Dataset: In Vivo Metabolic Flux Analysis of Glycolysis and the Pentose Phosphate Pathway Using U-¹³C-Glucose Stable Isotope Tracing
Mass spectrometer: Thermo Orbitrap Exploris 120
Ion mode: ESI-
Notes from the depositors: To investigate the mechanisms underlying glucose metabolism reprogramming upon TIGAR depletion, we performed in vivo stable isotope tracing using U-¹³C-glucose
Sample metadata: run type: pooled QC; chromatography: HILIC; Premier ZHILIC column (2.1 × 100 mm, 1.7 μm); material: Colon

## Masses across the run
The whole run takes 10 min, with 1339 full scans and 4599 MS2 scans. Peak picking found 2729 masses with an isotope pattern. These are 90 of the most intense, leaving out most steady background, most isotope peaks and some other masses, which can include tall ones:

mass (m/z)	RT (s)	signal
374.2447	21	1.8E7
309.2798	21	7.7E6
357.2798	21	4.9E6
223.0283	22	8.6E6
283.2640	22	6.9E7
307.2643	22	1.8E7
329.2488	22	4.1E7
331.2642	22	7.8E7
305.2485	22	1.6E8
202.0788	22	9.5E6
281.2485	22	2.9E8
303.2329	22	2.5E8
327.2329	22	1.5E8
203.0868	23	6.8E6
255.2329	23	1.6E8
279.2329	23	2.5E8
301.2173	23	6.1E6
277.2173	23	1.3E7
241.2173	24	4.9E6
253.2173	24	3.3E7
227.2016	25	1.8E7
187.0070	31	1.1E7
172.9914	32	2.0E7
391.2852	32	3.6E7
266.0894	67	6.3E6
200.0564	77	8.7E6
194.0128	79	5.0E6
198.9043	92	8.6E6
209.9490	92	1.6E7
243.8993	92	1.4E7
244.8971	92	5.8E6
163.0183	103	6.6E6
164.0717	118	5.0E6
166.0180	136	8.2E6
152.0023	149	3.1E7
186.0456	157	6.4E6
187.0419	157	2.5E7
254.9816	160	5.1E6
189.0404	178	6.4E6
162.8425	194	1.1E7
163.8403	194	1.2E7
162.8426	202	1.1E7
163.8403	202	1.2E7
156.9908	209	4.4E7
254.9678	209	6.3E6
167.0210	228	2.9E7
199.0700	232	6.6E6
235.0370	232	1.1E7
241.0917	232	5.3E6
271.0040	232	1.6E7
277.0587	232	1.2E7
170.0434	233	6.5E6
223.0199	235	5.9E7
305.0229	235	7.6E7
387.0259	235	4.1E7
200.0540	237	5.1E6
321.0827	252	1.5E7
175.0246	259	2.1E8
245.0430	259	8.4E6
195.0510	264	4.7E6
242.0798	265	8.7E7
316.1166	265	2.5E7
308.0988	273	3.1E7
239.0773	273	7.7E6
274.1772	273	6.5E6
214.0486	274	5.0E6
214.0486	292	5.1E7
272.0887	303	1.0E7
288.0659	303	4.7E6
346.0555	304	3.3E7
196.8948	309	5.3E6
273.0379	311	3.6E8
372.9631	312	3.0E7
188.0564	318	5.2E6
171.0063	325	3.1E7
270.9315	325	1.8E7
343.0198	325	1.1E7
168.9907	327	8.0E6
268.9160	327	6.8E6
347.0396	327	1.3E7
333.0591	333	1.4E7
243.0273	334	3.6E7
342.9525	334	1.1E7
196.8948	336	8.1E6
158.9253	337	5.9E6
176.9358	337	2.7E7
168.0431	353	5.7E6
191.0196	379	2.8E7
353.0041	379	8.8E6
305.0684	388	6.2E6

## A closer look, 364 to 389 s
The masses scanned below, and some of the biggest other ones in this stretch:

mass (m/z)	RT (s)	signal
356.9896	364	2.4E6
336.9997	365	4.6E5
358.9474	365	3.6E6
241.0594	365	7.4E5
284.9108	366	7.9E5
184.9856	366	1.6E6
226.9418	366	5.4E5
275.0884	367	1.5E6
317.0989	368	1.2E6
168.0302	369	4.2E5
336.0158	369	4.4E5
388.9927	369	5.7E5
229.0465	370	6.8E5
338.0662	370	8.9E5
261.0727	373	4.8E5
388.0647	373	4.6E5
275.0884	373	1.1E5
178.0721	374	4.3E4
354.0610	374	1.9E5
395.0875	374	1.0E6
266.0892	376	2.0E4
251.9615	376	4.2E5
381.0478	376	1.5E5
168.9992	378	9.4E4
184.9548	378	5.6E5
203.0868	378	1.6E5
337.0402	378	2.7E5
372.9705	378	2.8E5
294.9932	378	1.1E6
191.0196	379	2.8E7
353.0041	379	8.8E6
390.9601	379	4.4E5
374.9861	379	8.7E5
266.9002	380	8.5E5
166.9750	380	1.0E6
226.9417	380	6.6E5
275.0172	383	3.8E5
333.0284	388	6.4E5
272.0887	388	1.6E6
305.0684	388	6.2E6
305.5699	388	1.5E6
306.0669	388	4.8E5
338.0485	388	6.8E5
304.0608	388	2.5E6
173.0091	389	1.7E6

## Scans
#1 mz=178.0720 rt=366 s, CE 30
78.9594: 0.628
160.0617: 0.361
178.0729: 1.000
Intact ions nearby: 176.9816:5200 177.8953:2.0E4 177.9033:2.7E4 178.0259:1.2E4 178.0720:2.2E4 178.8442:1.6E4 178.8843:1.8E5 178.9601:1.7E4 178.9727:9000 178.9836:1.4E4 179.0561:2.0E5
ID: Tentative composition C6H12NO5-. The spectrum may be mixed.

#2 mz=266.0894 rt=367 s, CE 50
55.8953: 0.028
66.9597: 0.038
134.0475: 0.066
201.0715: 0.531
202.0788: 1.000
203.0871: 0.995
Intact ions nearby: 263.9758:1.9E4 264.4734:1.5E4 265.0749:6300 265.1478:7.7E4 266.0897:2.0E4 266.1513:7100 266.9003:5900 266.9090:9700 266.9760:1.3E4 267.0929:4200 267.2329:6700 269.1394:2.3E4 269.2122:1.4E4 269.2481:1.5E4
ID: Tentative composition C10H12N5O4-. Some main peaks are unassigned, so the spectrum may be mixed.

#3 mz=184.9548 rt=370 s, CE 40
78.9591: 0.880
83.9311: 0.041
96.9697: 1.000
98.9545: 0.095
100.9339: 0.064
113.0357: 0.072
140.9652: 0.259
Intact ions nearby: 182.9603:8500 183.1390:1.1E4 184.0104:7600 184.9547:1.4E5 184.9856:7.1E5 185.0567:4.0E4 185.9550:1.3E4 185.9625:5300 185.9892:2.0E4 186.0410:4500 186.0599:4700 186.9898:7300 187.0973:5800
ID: Reads as inorganic or metal-containing ion. Confidence 0.80. The spectrum may be mixed.

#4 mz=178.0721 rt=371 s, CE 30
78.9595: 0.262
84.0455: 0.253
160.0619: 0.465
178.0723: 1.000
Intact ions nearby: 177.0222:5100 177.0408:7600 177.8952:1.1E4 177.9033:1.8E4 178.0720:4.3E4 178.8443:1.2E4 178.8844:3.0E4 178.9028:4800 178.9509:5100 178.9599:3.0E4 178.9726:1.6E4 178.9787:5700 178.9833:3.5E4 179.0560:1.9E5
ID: Ion formula C6H12NO5-; adduct and structure open. Confidence 0.99.
Chance of each structure for C6H13NO5 [M-H]-: Tricine, O=C(O)CNC(CO)(CO)CO (0.17); NC(C(=O)O)C(O)C(O)CCO (in silico) (0.03); something else (0.80)
Peaks: 178.0723: C6H12NO5- precursor; 160.0619: C6H10NO4-; 84.0455: C4H6NO-

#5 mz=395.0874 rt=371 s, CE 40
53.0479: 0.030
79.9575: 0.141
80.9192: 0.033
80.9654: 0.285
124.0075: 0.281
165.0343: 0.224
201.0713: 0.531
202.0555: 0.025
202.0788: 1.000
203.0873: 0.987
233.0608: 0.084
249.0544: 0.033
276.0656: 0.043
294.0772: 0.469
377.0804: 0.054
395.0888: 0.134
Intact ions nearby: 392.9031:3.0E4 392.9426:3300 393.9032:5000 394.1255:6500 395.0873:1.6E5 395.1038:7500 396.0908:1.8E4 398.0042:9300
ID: Ranked ion formulas (unconfirmed): C18H17F2N2O4S- 0.51. The first would be C18H18F2N2O4S as [M-H]-. Under C18H17F2N2O4S-: fragment formulas: 276.0656 C15H12F2NS-, 124.0075 C2H6NO3S-, 80.9654 HO3S-.

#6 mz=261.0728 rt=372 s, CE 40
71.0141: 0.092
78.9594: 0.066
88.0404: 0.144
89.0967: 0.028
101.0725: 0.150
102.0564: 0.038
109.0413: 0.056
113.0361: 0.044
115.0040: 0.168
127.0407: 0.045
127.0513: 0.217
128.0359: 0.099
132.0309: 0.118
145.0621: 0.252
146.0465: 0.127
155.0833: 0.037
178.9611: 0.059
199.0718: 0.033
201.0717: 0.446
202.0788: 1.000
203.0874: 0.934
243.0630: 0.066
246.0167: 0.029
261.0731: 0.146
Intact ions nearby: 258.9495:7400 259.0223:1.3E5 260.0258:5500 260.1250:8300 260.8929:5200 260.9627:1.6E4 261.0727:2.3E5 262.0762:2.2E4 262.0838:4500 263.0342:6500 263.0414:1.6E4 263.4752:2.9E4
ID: Tentative composition C9H13N2O7-. Some main peaks are unassigned, so the spectrum may be mixed.

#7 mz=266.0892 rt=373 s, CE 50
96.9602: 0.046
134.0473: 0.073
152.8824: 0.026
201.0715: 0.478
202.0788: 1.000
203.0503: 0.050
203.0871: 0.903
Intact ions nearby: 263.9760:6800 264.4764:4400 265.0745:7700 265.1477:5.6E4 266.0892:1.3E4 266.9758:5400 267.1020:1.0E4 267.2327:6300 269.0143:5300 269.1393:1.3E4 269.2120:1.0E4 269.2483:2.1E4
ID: Tentative composition C10H12N5O4-. Some main peaks are unassigned, so the spectrum may be mixed.

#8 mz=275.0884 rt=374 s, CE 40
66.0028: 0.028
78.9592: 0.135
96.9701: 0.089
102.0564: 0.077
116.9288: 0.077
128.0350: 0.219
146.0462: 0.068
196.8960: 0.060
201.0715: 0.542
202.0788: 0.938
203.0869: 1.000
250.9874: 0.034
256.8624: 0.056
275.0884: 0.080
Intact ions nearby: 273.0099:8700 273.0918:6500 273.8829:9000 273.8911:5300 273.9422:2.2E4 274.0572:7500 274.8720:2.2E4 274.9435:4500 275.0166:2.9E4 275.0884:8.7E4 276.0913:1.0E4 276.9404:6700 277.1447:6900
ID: Tentative composition C10H15N2O7-.

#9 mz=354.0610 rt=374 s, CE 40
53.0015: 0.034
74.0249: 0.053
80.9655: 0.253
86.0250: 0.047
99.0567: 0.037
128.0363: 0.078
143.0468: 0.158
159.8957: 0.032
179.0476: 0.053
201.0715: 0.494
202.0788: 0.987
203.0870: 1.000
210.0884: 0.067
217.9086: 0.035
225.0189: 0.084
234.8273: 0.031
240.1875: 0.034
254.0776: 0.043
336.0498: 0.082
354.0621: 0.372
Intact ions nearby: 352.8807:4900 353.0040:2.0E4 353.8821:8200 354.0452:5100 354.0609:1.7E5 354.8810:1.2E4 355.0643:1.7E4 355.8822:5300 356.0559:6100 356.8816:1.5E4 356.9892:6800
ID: Tentatively Glutathionesulfonic acid, NC(CCC(=O)NC(CS(=O)(=O)O)C(=O)NCC(=O)O)C(=O)O or a related isomer (C10H17N3O9S, [M-H]-). Confidence 0.67.
Peaks: 354.0621: C10H16N3O9S- precursor; 254.0776: C10H12N3O5-; 225.0189: C5H9N2O6S-; 210.0884: C9H12N3O3-; 143.0468: C5H7N2O3-; 128.0363: C5H6NO3-; 86.0250: C3H4NO2-; 80.9655: HO3S-; 74.0249: C2H4NO2-

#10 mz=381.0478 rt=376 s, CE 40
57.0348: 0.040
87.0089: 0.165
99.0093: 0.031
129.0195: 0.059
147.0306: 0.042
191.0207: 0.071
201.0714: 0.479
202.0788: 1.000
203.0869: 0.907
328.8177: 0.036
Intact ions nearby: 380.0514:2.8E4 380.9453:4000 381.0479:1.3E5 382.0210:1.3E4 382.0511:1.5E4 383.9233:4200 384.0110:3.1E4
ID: Ranked ion formulas (unconfirmed): C17H17O6S2- 0.20. Low-mass fragments fit 129.0195 C5H5O4-, 87.0089 C3H3O3-.

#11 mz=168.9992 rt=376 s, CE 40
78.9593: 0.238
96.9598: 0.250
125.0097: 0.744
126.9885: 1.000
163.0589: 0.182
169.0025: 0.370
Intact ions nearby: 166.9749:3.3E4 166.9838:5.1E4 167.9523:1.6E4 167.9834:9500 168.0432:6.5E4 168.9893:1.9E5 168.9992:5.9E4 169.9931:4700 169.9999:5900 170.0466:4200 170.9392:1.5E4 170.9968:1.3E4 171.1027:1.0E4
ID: Neutral losses: C2H2O to 126.9885, CO2 to 125.0097. The spectrum may be mixed.

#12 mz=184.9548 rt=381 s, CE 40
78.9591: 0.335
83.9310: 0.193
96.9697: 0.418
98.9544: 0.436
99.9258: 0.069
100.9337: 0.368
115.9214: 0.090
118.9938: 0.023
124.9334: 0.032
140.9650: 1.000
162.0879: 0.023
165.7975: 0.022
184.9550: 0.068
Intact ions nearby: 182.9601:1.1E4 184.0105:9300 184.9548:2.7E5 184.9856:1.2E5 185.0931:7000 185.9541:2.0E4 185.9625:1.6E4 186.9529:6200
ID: Reads as inorganic or metal-containing ion. Confidence 0.80.

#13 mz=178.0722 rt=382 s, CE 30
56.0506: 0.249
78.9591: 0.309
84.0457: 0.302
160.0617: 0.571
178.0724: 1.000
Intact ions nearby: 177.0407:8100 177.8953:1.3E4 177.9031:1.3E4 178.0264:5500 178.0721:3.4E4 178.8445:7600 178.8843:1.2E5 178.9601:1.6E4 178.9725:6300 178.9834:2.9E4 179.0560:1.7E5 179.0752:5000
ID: Ion formula C6H12NO5-; adduct and structure open. Confidence 0.99.
Chance of each structure for C6H13NO5 [M-H]-: Tricine, O=C(O)CNC(CO)(CO)CO (0.17); NC(C(=O)O)C(O)C(O)CCO (in silico) (0.03); something else (0.80)
Peaks: 178.0724: C6H12NO5- precursor; 160.0617: C6H10NO4-; 84.0457: C4H6NO-; 56.0506: C3H6N-

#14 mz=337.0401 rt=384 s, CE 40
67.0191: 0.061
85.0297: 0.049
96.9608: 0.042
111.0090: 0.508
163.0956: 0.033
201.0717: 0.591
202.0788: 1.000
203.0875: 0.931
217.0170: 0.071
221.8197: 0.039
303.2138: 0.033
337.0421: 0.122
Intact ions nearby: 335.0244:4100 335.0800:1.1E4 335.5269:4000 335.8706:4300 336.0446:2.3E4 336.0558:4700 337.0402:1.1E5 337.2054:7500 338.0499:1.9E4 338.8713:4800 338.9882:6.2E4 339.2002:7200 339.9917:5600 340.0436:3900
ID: Low-mass fragments fit 111.0090 C5H3O3-, 67.0191 C4H3O-.

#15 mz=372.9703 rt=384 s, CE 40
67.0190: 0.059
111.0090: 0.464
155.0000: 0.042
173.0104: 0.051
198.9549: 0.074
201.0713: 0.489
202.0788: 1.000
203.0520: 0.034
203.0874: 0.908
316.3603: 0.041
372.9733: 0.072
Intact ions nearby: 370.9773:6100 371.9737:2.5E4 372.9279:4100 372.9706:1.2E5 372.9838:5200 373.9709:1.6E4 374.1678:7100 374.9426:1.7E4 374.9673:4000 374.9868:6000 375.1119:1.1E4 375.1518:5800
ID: Low-mass fragments fit 111.0090 C5H3O3-, 67.0190 C4H3O-.

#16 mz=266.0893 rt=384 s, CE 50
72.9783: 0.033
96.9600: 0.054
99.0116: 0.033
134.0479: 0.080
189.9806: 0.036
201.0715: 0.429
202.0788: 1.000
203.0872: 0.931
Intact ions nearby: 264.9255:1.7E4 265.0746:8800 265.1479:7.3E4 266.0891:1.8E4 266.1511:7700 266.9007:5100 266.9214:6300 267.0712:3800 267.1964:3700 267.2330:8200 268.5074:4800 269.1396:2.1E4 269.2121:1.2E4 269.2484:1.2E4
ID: Tentative composition C10H12N5O4-. Some main peaks are unassigned, so the spectrum may be mixed.

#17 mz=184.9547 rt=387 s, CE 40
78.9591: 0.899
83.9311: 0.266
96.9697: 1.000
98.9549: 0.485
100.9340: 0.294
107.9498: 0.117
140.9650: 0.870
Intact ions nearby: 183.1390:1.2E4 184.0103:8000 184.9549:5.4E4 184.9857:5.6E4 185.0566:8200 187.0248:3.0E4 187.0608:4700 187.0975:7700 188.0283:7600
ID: Reads as inorganic or metal-containing ion. Confidence 0.80. The spectrum may be mixed.

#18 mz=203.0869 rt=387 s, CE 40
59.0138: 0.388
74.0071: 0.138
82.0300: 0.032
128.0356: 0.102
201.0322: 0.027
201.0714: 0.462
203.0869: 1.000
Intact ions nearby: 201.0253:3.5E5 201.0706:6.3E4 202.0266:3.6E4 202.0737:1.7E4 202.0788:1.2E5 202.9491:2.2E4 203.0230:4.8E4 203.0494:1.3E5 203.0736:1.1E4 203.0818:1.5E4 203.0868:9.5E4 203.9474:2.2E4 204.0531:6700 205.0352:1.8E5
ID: Ion formula C8H17N2P2-; adduct and structure open. Possibly formed in the source. The spectrum may be mixed.

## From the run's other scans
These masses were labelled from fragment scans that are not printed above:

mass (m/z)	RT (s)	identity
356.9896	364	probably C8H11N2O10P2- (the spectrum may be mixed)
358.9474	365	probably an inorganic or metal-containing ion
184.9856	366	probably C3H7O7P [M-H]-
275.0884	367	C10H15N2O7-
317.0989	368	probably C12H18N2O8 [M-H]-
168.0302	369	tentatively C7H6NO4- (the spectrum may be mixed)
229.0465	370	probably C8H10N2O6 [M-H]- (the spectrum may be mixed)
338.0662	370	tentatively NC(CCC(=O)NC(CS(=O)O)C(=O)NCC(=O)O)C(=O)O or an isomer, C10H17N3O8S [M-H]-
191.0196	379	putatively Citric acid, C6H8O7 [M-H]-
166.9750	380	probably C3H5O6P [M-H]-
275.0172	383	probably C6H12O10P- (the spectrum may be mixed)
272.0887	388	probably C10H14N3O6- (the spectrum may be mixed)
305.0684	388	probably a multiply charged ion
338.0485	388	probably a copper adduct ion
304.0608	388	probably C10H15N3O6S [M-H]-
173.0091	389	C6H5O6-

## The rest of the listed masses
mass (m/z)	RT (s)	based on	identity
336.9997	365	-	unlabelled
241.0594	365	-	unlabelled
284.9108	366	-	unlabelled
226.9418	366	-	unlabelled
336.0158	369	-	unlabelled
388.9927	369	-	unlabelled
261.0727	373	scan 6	tentatively C9H13N2O7- (the spectrum may be mixed)
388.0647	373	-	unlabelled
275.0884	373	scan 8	tentatively C10H15N2O7-
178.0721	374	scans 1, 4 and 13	tentatively C6H12NO5- (the spectrum may be mixed)
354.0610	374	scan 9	tentatively Glutathionesulfonic acid or an isomer, C10H17N3O9S [M-H]-
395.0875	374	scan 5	unlabelled
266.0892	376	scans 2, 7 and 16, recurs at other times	tentatively C10H12N5O4- (the spectrum may be mixed) (perhaps background, or a peak's tail)
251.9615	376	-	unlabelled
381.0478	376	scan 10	unlabelled
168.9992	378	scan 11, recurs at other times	unlabelled (perhaps background, or a peak's tail)
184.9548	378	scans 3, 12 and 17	probably an inorganic or metal-containing ion
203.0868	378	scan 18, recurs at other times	probably C8H17N2P2- (the spectrum may be mixed) (perhaps background, or a peak's tail)
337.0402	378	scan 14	unlabelled
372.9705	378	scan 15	unlabelled
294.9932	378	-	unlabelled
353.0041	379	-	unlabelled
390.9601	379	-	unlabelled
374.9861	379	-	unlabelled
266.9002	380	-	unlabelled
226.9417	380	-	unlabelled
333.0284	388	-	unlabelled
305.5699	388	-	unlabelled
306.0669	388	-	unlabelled